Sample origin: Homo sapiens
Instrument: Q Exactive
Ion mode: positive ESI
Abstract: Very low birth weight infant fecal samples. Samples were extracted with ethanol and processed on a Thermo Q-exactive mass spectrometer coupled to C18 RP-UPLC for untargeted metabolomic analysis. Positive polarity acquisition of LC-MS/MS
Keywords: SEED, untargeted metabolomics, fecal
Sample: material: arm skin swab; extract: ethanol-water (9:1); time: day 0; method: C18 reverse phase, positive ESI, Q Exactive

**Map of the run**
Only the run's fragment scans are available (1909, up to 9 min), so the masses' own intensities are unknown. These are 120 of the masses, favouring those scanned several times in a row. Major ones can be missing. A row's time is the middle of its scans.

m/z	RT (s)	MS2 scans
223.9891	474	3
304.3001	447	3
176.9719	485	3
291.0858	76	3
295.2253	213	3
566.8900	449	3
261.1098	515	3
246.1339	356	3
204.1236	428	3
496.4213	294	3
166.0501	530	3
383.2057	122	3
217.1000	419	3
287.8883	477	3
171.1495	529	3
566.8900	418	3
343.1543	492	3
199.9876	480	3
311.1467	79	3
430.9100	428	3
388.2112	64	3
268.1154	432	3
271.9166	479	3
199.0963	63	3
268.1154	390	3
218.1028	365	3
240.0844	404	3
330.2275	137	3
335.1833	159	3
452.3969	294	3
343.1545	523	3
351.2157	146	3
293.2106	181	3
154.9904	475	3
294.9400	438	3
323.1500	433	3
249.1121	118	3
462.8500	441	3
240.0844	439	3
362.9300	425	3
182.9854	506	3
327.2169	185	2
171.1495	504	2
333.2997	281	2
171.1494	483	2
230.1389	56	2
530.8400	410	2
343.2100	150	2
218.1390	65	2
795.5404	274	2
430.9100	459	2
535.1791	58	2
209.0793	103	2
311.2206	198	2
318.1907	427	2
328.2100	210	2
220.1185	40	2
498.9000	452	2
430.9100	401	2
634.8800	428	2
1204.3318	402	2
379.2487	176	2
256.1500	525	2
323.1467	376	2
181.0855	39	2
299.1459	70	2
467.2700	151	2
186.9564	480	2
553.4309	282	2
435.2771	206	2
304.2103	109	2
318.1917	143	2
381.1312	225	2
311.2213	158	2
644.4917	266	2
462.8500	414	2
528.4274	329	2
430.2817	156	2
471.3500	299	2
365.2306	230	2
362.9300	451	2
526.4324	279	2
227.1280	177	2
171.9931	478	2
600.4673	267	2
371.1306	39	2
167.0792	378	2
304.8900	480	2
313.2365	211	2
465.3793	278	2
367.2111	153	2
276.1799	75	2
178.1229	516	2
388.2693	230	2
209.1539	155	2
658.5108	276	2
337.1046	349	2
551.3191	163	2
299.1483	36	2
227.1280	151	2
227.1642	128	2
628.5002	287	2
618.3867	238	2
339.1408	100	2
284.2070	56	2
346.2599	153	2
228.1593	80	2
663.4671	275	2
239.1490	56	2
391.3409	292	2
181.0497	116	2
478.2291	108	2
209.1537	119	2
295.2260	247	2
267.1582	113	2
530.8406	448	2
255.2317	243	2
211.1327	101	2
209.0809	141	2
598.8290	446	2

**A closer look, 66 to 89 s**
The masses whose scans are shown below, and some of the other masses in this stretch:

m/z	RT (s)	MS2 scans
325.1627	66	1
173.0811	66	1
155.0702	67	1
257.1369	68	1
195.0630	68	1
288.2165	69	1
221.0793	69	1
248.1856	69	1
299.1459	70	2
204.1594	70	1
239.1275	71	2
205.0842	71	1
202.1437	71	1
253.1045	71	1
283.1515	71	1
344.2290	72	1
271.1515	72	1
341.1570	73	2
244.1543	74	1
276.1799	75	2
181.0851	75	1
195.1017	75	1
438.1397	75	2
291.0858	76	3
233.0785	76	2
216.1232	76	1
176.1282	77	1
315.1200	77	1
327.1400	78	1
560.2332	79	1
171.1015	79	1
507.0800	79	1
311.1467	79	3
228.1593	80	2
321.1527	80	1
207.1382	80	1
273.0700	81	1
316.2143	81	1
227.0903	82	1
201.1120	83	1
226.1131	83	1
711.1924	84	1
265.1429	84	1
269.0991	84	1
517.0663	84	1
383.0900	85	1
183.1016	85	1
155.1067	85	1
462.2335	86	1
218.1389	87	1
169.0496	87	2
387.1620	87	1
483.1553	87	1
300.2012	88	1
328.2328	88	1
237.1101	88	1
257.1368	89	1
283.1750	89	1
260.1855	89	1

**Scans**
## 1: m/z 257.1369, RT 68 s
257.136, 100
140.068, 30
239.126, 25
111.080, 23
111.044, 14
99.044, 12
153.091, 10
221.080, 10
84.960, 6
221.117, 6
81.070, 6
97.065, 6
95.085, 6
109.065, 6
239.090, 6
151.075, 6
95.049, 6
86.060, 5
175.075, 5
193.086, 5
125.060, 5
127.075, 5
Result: Neutral losses: H2O to 239.126, 2 H2O to 221.117, C6H10O4 to 111.080, C6H10O5 to 95.085. By mass alone: 95.085 C7H11+, 86.060 C4H8NO+, 81.070 C6H9+.

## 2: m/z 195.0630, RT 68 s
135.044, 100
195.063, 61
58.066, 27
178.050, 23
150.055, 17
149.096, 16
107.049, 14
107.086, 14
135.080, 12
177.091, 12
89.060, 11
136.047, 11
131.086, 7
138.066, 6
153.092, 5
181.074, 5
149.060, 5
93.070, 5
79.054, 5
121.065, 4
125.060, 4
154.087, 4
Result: Ion formula probably C8H12NaO4+. A better scan would help confirm this. Estimated probability 0.77.
Fragment ions: 195.063: precursor; 135.044: C8H7O2+; 125.060: C7H9O2+ (loss of CH3NaO2); 121.065: C8H9O+; 107.049: C7H7O+; 93.070: C7H9+; 89.060: C4H9O2+; 79.054: C6H7+

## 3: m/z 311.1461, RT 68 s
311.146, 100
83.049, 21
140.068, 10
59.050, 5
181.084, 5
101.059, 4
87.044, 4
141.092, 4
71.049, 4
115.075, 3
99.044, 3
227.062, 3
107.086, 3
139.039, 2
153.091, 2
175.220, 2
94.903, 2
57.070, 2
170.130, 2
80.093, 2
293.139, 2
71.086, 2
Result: Ion formula probably C14H24NaO6+. A better scan would help confirm this. Estimated probability 0.69.
Fragment ions: 311.146: precursor; 181.084: C8H14NaO3+; 153.091: C9H13O2+; 141.092: C8H13O2+; 139.039: C7H7O3+; 115.075: C6H11O2+; 107.086: C8H11+; 101.059: C5H9O2+; 99.044: C5H7O2+; 87.044: C4H7O2+; 83.049: C5H7O+; 71.086: C5H11+; 71.049: C4H7O+; 59.050: C3H7O+; 57.070: C4H9+

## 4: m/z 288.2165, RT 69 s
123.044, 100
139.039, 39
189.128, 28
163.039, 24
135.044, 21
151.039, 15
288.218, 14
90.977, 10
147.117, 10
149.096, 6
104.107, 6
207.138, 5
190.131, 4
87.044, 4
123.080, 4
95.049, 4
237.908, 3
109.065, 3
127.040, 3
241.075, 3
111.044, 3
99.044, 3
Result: Ion formula probably C15H30NO4+. A better scan would help confirm this. Estimated probability 0.73.
Fragment ions: 288.218: precursor; 207.138: C13H19O2+; 189.128: C13H17O+; 149.096: C10H13O+; 147.117: C11H15+; 139.039: C7H7O3+; 135.044: C8H7O2+; 123.044: C7H7O2+; 104.107: C5H14NO+; 87.044: C4H7O2+

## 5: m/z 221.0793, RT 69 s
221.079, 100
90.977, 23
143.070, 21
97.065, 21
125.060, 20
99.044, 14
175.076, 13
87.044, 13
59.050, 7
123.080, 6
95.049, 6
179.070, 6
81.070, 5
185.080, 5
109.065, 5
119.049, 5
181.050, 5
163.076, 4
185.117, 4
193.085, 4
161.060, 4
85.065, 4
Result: Ion formula probably C10H14NaO4+. A better scan would help confirm this. Estimated probability 0.81.
Fragment ions: 221.079: precursor; 185.080: C9H13O4+ (loss of CHNa); 179.070: C10H11O3+; 163.076: C10H11O2+; 161.060: C10H9O2+; 143.070: C7H11O3+ (loss of C3H3NaO); 125.060: C7H9O2+ (loss of C3H5NaO2); 119.049: C8H7O+; 109.065: C7H9O+; 99.044: C5H7O2+; 97.065: C6H9O+; 95.049: C6H7O+; 87.044: C4H7O2+; 85.065: C5H9O+; 81.070: C6H9+; 59.050: C3H7O+
Chance of each structure for C10H14O4 [M+Na]+: Guaifenesin, COc1ccccc1OCC(O)CO: 13%; none of these: 87%

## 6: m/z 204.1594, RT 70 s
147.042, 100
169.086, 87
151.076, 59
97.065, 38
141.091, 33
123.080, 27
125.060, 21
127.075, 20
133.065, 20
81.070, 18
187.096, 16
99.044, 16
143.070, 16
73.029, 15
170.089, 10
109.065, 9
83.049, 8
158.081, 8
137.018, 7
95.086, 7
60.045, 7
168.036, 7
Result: Ion formula probably C10H22NO3+. Some main peaks are unassigned, so the spectrum may be mixed.

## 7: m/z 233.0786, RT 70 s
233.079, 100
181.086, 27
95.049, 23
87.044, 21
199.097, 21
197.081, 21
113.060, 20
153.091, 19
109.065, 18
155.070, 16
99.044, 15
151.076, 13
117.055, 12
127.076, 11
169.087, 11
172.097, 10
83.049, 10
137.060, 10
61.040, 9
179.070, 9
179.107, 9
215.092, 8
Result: Ion C11H14NaO4+, likely [M+Na]+ of C11H14O4; structure open. Estimated probability 0.74.
Fragment ions: 233.079: precursor; 197.081: C10H13O4+ (loss of CHNa); 181.086: C10H13O3+ (loss of CHNaO); 179.070: C10H11O3+ (loss of CH3NaO); 169.087: C9H13O3+ (loss of C2HNaO); 155.070: C8H11O3+ (loss of C3H3NaO); 153.091: C9H13O2+ (loss of C2HNaO2); 151.076: C9H11O2+ (loss of C2H3NaO2); 137.060: C8H9O2+ (loss of C3H5NaO2); 127.076: C7H11O2+; 117.055: C5H9O3+; 113.060: C6H9O2+; 109.065: C7H9O+; 99.044: C5H7O2+; 95.049: C6H7O+; 87.044: C4H7O2+; 83.049: C5H7O+

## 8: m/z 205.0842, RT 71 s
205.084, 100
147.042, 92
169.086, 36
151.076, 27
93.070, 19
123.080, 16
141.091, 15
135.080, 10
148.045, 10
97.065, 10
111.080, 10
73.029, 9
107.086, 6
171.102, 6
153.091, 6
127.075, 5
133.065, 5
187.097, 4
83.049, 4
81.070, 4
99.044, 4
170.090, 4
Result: Ion formula probably C10H14NaO3+. Estimated probability 0.65.
Fragment ions: 205.084: precursor; 169.086: C9H13O3+ (loss of CHNa); 153.091: C9H13O2+ (loss of CHNaO); 151.076: C9H11O2+ (loss of CH3NaO); 147.042: C7H8NaO2+ (loss of C3H6O); 141.091: C8H13O2+ (loss of C2HNaO); 135.080: C9H11O+ (loss of CH3NaO2); 133.065: C9H9O+; 127.075: C7H11O2+ (loss of C3H3NaO); 111.080: C7H11O+ (loss of C3H3NaO2); 107.086: C8H11+ (loss of C2H3NaO3); 99.044: C5H7O2+; 97.065: C6H9O+; 93.070: C7H9+; 83.049: C5H7O+; 81.070: C6H9+; 73.029: C3H5O2+
Chance of each structure for C10H14O3 [M+Na]+: 2,2,6-trimethyl-7,7a-dihydro-3aH-1,3-benzodioxol-4-one, CC1=CC(=O)C2OC(C)(C)OC2C1: 5%; 2,2-dimethyl-4,4a,8,8a-tetrahydro-1,3-benzodioxin-5-one, CC1(C)OCC2C(=O)C=CCC2O1: 4%; 2,2,3a-trimethyl-4,7a-dihydro-1,3-benzodioxol-5-one, CC1(C)OC2C=CC(=O)CC2(C)O1: 3%; none of these: 88%

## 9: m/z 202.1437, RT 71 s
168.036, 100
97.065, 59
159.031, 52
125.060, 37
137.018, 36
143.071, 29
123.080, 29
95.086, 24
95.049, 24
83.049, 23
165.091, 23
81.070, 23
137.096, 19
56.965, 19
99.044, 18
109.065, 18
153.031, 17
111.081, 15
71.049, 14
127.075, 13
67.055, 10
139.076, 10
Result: Ion C10H20NO3+, likely [M+NH4]+ of C10H16O3; structure open. Estimated probability 0.81.
Fragment ions: 143.071: C7H11O3+ (loss of C3H9N); 139.076: C8H11O2+; 137.096: C9H13O+; 127.075: C7H11O2+ (loss of C3H9NO); 125.060: C7H9O2+; 111.081: C7H11O+ (loss of C3H9NO2); 109.065: C7H9O+; 99.044: C5H7O2+; 97.065: C6H9O+; 95.086: C7H11+; 95.049: C6H7O+; 83.049: C5H7O+; 81.070: C6H9+; 71.049: C4H7O+; 67.055: C5H7+

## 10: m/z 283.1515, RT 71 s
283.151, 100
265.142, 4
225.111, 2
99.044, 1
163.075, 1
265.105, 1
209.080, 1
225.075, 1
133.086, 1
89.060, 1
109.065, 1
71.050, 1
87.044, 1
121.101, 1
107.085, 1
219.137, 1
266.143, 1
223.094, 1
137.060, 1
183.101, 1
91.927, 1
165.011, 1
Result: Ion C13H24NaO5+, likely [M+Na]+ of C13H24O5; structure open. Estimated probability 0.79.
Fragment ions: 283.151: precursor; 265.142: C13H22NaO4+ (loss of H2O); 225.075: C9H14NaO5+ (loss of C4H10); 223.094: C10H16NaO4+ (loss of C3H8O); 219.137: C12H20NaO2+ (loss of CH2O2 + H2O); 209.080: C9H14NaO4+ (loss of C4H10O); 183.101: C10H15O3+; 163.075: C10H11O2+; 137.060: C8H9O2+; 133.086: C6H13O3+; 109.065: C7H9O+; 107.085: C8H11+; 99.044: C5H7O2+; 89.060: C4H9O2+; 87.044: C4H7O2+; 71.050: C4H7O+

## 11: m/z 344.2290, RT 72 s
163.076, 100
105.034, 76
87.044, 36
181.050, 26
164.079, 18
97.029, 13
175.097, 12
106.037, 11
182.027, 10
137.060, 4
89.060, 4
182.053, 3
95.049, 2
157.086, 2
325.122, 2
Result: Likely heptaethylene glycol, OCCOCCOCCOCCOCCOCCOCCO (C14H30O8, [M+NH4]+). Estimated probability 0.72.
Fragment ions: 175.097: C8H15O4+; 163.076: C10H11O2+; 105.034: C7H5O+; 97.029: C5H5O2+; 87.044: C4H7O2+
Chance of each structure for C14H30O8 [M+NH4]+: heptaethylene glycol, OCCOCCOCCOCCOCCOCCOCCO: 72%; none of these: 28%

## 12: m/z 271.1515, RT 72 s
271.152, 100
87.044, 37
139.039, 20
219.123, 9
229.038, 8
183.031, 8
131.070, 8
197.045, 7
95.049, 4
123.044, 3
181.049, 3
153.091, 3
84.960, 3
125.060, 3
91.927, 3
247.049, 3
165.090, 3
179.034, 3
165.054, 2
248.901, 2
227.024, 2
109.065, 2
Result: Ion formula probably C12H24NaO5+. This spectrum alone may not be enough to confirm it. Estimated probability 0.53.
Fragment ions: 271.152: precursor; 219.123: C10H19O5+ (loss of C2H5Na); 165.090: C10H13O2+; 153.091: C9H13O2+; 131.070: C6H11O3+; 125.060: C7H9O2+; 123.044: C7H7O2+; 109.065: C7H9O+; 95.049: C6H7O+; 87.044: C4H7O2+

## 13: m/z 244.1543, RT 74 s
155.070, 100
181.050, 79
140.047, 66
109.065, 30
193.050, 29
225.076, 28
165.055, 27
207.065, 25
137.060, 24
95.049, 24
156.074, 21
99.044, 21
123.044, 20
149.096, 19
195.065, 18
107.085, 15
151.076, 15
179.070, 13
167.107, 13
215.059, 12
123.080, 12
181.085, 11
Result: Ion C12H22NO4+, likely [M+NH4]+ of C12H18O4; structure open. Estimated probability 0.80.
Fragment ions: 181.085: C10H13O3+; 167.107: C10H15O2+ (loss of C2H7NO2); 155.070: C8H11O3+ (loss of C4H11NO); 151.076: C9H11O2+; 149.096: C10H13O+; 140.047: C7H8O3+•; 123.044: C7H7O2+; 109.065: C7H9O+; 107.085: C8H11+; 99.044: C5H7O2+; 95.049: C6H7O+

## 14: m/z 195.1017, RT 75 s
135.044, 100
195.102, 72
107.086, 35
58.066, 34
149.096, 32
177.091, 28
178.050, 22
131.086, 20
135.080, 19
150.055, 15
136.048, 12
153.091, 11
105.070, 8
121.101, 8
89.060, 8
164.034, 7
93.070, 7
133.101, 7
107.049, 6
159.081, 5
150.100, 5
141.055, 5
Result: Ion C11H15O3+, likely [M+H]+ of C11H14O3; structure open. Estimated probability 0.86.
Fragment ions: 195.102: precursor; 177.091: C11H13O2+ (loss of H2O); 159.081: C11H11O+ (loss of 2 H2O); 153.091: C9H13O2+ (loss of C2H2O); 149.096: C10H13O+ (loss of CH2O2); 141.055: C7H9O3+ (loss of C4H6); 135.080: C9H11O+ (loss of C2H4O2); 135.044: C8H7O2+ (loss of C3H8O); 133.101: C10H13+ (loss of CH2O3); 131.086: C10H11+ (loss of CH2O2 + H2O); 107.086: C8H11+ (loss of C3H4O3); 107.049: C7H7O+ (loss of C4H8O2); 105.070: C8H9+ (loss of C3H6O3); 93.070: C7H9+
Chance of each structure for C11H14O3 [M+H]+: Galiellalactone, CC1C=C2C(=O)OC3CCC(C1)C23O: 18%; Dehydrololiolide, (R)-, CC1(C)CC(=O)CC2(C)OC(=O)C=C12: 6%; 4a,5-dimethyl-4,5,6,7-tetrahydroisochromene-1,3-dione, CC1CCC=C2C(=O)OC(=O)CC21C: 4%; 8-methyl-2-oxatricyclo[6.3.0.01,5]undecane-3,9-dione, CC12CCC3CC(=O)OC31CCC2=O: 3%; none of these: 69%

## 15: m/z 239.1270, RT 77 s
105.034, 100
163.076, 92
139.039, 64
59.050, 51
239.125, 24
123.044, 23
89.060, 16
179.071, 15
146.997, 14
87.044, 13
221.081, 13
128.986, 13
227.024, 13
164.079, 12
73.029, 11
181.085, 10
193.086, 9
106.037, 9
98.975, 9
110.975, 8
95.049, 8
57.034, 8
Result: Ion C13H19O4+, likely [M+H]+ of C13H18O4; structure open. Estimated probability 0.80.
Fragment ions: 239.125: precursor; 193.086: C11H13O3+ (loss of C2H6O); 181.085: C10H13O3+ (loss of C3H6O); 179.071: C10H11O3+ (loss of C3H8O); 163.076: C10H11O2+ (loss of C3H8O2); 139.039: C7H7O3+; 123.044: C7H7O2+; 105.034: C7H5O+; 95.049: C6H7O+; 89.060: C4H9O2+; 87.044: C4H7O2+; 73.029: C3H5O2+; 59.050: C3H7O+; 57.034: C3H5O+

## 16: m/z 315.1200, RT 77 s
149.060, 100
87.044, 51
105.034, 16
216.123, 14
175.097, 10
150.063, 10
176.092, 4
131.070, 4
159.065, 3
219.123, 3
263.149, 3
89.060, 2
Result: [M+H]+ of C18H18O5; best candidate, uncertain: Diethylene glycol dibenzoate, O=C(OCCOCCOC(=O)c1ccccc1)c1ccccc1. A better scan would help confirm this. Estimated probability 0.64.
Fragment ions: 149.060: C9H9O2+; 105.034: C7H5O+; 87.044: C4H7O2+
Chance of each structure for C18H18O5 [M+H]+: Diethylene glycol dibenzoate, O=C(OCCOCCOC(=O)c1ccccc1)c1ccccc1: 64%; none of these: 36%

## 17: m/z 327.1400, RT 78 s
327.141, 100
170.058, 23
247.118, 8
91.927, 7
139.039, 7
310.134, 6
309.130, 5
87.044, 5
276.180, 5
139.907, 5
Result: Neutral losses: H2O to 309.130. By mass alone: 87.044 C4H7O2+.

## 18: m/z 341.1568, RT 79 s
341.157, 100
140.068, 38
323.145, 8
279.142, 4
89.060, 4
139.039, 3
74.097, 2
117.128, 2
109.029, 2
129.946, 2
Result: By mass alone: 117.128 C7H17O+, 89.060 C4H9O2+, 74.097 C4H12N+.

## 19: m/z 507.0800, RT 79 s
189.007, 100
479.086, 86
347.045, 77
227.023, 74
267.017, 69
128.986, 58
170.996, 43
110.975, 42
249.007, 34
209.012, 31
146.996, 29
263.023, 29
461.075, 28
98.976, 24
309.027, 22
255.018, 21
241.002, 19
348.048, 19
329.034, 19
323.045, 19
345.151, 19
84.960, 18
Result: Likely metal adduct ion. Estimated probability 0.75.

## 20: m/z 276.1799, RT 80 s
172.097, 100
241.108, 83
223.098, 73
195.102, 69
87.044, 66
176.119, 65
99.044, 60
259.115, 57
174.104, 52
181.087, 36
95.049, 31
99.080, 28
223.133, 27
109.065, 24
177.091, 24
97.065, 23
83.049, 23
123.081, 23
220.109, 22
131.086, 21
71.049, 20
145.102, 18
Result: Ion formula probably C13H26NO5+. Another ion of the same compound would help confirm this. Estimated probability 0.64.
Fragment ions: 223.133: C13H19O3+ (loss of 2 H2O + NH3); 195.102: C11H15O3+; 181.087: C10H13O3+; 177.091: C11H13O2+; 176.119: C12H16O+•; 174.104: C12H14O+•; 172.097: C8H14NO3+; 145.102: C11H13+; 131.086: C10H11+; 109.065: C7H9O+; 99.080: C6H11O+; 99.044: C5H7O2+; 97.065: C6H9O+; 95.049: C6H7O+; 87.044: C4H7O2+; 83.049: C5H7O+; 71.049: C4H7O+

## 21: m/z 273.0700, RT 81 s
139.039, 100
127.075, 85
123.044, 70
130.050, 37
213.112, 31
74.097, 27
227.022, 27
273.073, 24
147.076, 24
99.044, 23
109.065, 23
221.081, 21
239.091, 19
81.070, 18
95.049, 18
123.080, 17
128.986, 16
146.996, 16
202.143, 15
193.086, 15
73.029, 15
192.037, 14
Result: By mass alone: 130.050 C5H8NO3+, 81.070 C6H9+, 73.029 C3H5O2+.

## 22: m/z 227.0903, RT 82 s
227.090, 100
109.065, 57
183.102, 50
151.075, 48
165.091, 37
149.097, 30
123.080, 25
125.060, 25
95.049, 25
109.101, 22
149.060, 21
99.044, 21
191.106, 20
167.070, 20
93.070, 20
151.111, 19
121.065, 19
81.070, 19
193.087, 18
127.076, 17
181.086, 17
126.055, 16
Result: Ion C11H15O5+, likely [M+H]+ of C11H14O5; structure open. A better scan would help confirm this. Estimated probability 0.85.
Fragment ions: 227.090: precursor; 183.102: C10H15O3+ (loss of CO2); 181.086: C10H13O3+ (loss of CH2O2); 167.070: C9H11O3+ (loss of C2H4O2); 165.091: C10H13O2+ (loss of CH2O3); 151.075: C9H11O2+ (loss of C2H4O3); 149.097: C10H13O+ (loss of CH2O4); 149.060: C9H9O2+ (loss of C2H6O3); 127.076: C7H11O2+; 125.060: C7H9O2+; 121.065: C8H9O+; 109.101: C8H13+; 109.065: C7H9O+; 99.044: C5H7O2+; 95.049: C6H7O+; 93.070: C7H9+; 81.070: C6H9+

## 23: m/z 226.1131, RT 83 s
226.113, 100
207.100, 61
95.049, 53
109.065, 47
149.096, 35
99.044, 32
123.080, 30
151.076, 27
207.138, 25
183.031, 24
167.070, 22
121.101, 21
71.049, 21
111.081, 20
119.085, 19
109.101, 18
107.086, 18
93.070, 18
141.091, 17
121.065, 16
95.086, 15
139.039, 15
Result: No confident match or formula.

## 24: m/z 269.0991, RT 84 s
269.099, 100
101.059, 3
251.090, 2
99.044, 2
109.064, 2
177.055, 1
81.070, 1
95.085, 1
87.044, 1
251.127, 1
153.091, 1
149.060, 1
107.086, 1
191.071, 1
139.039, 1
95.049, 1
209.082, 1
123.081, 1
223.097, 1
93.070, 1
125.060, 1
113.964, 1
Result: Ion formula probably C11H18NaO6+. Estimated probability 0.60.
Fragment ions: 269.099: precursor; 251.090: C11H16NaO5+ (loss of H2O); 209.082: C11H13O4+; 191.071: C11H11O3+; 177.055: C10H9O3+; 153.091: C9H13O2+; 149.060: C9H9O2+; 139.039: C7H7O3+; 125.060: C7H9O2+; 109.064: C7H9O+; 107.086: C8H11+; 101.059: C5H9O2+; 99.044: C5H7O2+; 95.085: C7H11+; 95.049: C6H7O+; 93.070: C7H9+; 87.044: C4H7O2+; 81.070: C6H9+

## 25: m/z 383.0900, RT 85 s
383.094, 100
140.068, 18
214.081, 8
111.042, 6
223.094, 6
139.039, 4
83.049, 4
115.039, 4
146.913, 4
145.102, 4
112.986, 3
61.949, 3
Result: By mass alone: 145.102 C11H13+, 115.039 C5H7O3+.

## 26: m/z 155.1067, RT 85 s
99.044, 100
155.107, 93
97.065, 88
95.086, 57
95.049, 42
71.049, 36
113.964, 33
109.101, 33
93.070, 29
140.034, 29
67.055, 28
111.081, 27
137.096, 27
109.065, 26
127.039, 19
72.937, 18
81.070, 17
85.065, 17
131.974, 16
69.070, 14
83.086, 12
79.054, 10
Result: Ion C9H15O2+, likely [M+H]+ of C9H14O2; structure open. Estimated probability 0.82.
Fragment ions: 155.107: precursor; 137.096: C9H13O+ (loss of H2O); 111.081: C7H11O+ (loss of C2H4O); 109.101: C8H13+ (loss of CH2O2); 109.065: C7H9O+ (loss of C2H6O); 99.044: C5H7O2+ (loss of C4H8); 97.065: C6H9O+ (loss of C3H6O); 95.086: C7H11+ (loss of C2H4O2); 95.049: C6H7O+ (loss of C3H8O); 93.070: C7H9+ (loss of C2H6O2); 85.065: C5H9O+ (loss of C4H6O); 83.086: C6H11+ (loss of C3H4O2); 81.070: C6H9+ (loss of C3H6O2); 79.054: C6H7+ (loss of C3H8O2); 71.049: C4H7O+ (loss of C5H8O); 69.070: C5H9+ (loss of C4H6O2); 67.055: C5H7+ (loss of C4H8O2)

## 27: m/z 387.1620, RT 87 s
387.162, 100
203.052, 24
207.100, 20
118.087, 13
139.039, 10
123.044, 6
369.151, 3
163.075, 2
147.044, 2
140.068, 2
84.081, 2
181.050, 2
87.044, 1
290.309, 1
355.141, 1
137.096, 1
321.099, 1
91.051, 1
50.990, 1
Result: Ion C16H28NaO9+, likely [M+Na]+ of C16H28O9; structure open. A better scan would help confirm this. Estimated probability 0.73.
Fragment ions: 387.162: precursor; 369.151: C16H26NaO8+ (loss of H2O); 207.100: C10H16NaO3+; 203.052: C6H12NaO6+; 181.050: C9H9O4+; 163.075: C10H11O2+; 147.044: C9H7O2+; 139.039: C7H7O3+; 137.096: C9H13O+; 123.044: C7H7O2+; 87.044: C4H7O2+

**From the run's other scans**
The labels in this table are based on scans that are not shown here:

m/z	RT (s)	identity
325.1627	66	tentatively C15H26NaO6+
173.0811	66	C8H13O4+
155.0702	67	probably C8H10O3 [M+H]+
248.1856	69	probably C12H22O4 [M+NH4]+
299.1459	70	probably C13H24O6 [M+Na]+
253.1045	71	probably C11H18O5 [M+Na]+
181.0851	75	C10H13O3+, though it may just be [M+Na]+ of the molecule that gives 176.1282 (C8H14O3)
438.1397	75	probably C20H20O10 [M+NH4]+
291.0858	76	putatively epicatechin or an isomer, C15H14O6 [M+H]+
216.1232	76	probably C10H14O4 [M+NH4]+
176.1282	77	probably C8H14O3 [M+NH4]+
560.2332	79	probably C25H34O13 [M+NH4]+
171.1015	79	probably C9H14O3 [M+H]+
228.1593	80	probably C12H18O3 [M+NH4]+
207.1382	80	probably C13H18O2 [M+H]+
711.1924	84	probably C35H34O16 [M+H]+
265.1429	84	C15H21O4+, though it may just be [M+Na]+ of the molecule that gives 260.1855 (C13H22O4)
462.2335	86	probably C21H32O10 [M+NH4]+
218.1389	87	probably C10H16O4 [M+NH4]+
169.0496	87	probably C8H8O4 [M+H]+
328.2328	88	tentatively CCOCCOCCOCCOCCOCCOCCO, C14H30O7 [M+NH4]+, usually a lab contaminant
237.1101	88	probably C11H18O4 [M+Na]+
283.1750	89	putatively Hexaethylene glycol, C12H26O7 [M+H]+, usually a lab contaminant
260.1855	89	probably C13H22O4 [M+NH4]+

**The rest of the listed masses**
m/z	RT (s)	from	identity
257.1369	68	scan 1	unknown
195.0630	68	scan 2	tentatively C8H12NaO4+
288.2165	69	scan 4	tentatively C15H30NO4+
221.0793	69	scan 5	tentatively C10H14NaO4+
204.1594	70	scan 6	tentatively C10H22NO3+ (the spectrum may be mixed)
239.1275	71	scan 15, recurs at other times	probably C13H18O4 [M+H]+ (perhaps background, or a peak's tail)
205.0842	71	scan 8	tentatively C10H14NaO3+
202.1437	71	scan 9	probably C10H16O3 [M+NH4]+
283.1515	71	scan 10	probably C13H24O5 [M+Na]+
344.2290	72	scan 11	likely heptaethylene glycol, C14H30O8 [M+NH4]+, usually a lab contaminant
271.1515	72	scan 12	tentatively C12H24NaO5+
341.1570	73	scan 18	unknown
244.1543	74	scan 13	probably C12H18O4 [M+NH4]+
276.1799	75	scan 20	tentatively C13H26NO5+
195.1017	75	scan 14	probably C11H14O3 [M+H]+
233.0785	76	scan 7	probably C11H14O4 [M+Na]+
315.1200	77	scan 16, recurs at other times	tentatively Diethylene glycol dibenzoate, C18H18O5 [M+H]+, usually a lab contaminant (perhaps background, or a peak's tail)
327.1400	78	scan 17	unknown
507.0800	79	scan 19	probably a metal adduct ion
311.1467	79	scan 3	tentatively C14H24NaO6+
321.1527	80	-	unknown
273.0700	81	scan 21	unknown
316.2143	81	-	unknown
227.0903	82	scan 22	probably C11H14O5 [M+H]+
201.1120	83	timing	probably [M+H]+ of the molecule that gives 218.1389 (C10H16O4)
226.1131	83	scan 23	unknown
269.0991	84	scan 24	tentatively C11H18NaO6+
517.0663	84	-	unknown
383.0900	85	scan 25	unknown
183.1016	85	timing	probably [M+H-H2O]+ of the molecule that gives 218.1389 (C10H16O4)
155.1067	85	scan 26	probably C9H14O2 [M+H]+
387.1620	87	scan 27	probably C16H28O9 [M+Na]+
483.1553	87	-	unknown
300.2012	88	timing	probably [M+NH4]+ of the molecule that gives 283.1750 (putatively Hexaethylene glycol), usually a lab contaminant
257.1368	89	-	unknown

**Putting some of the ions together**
- At 87 s, 3 masses probably come from one molecule, C10H16O4: 218.1389 [M+NH4]+, 201.1120 [M+H]+ and 183.1016 [M+H-H2O]+.
- At 89 s, 2 masses probably come from one molecule, putatively Hexaethylene glycol (C12H26O7), usually a lab contaminant: 283.1750 [M+H]+ and 300.2012 [M+NH4]+.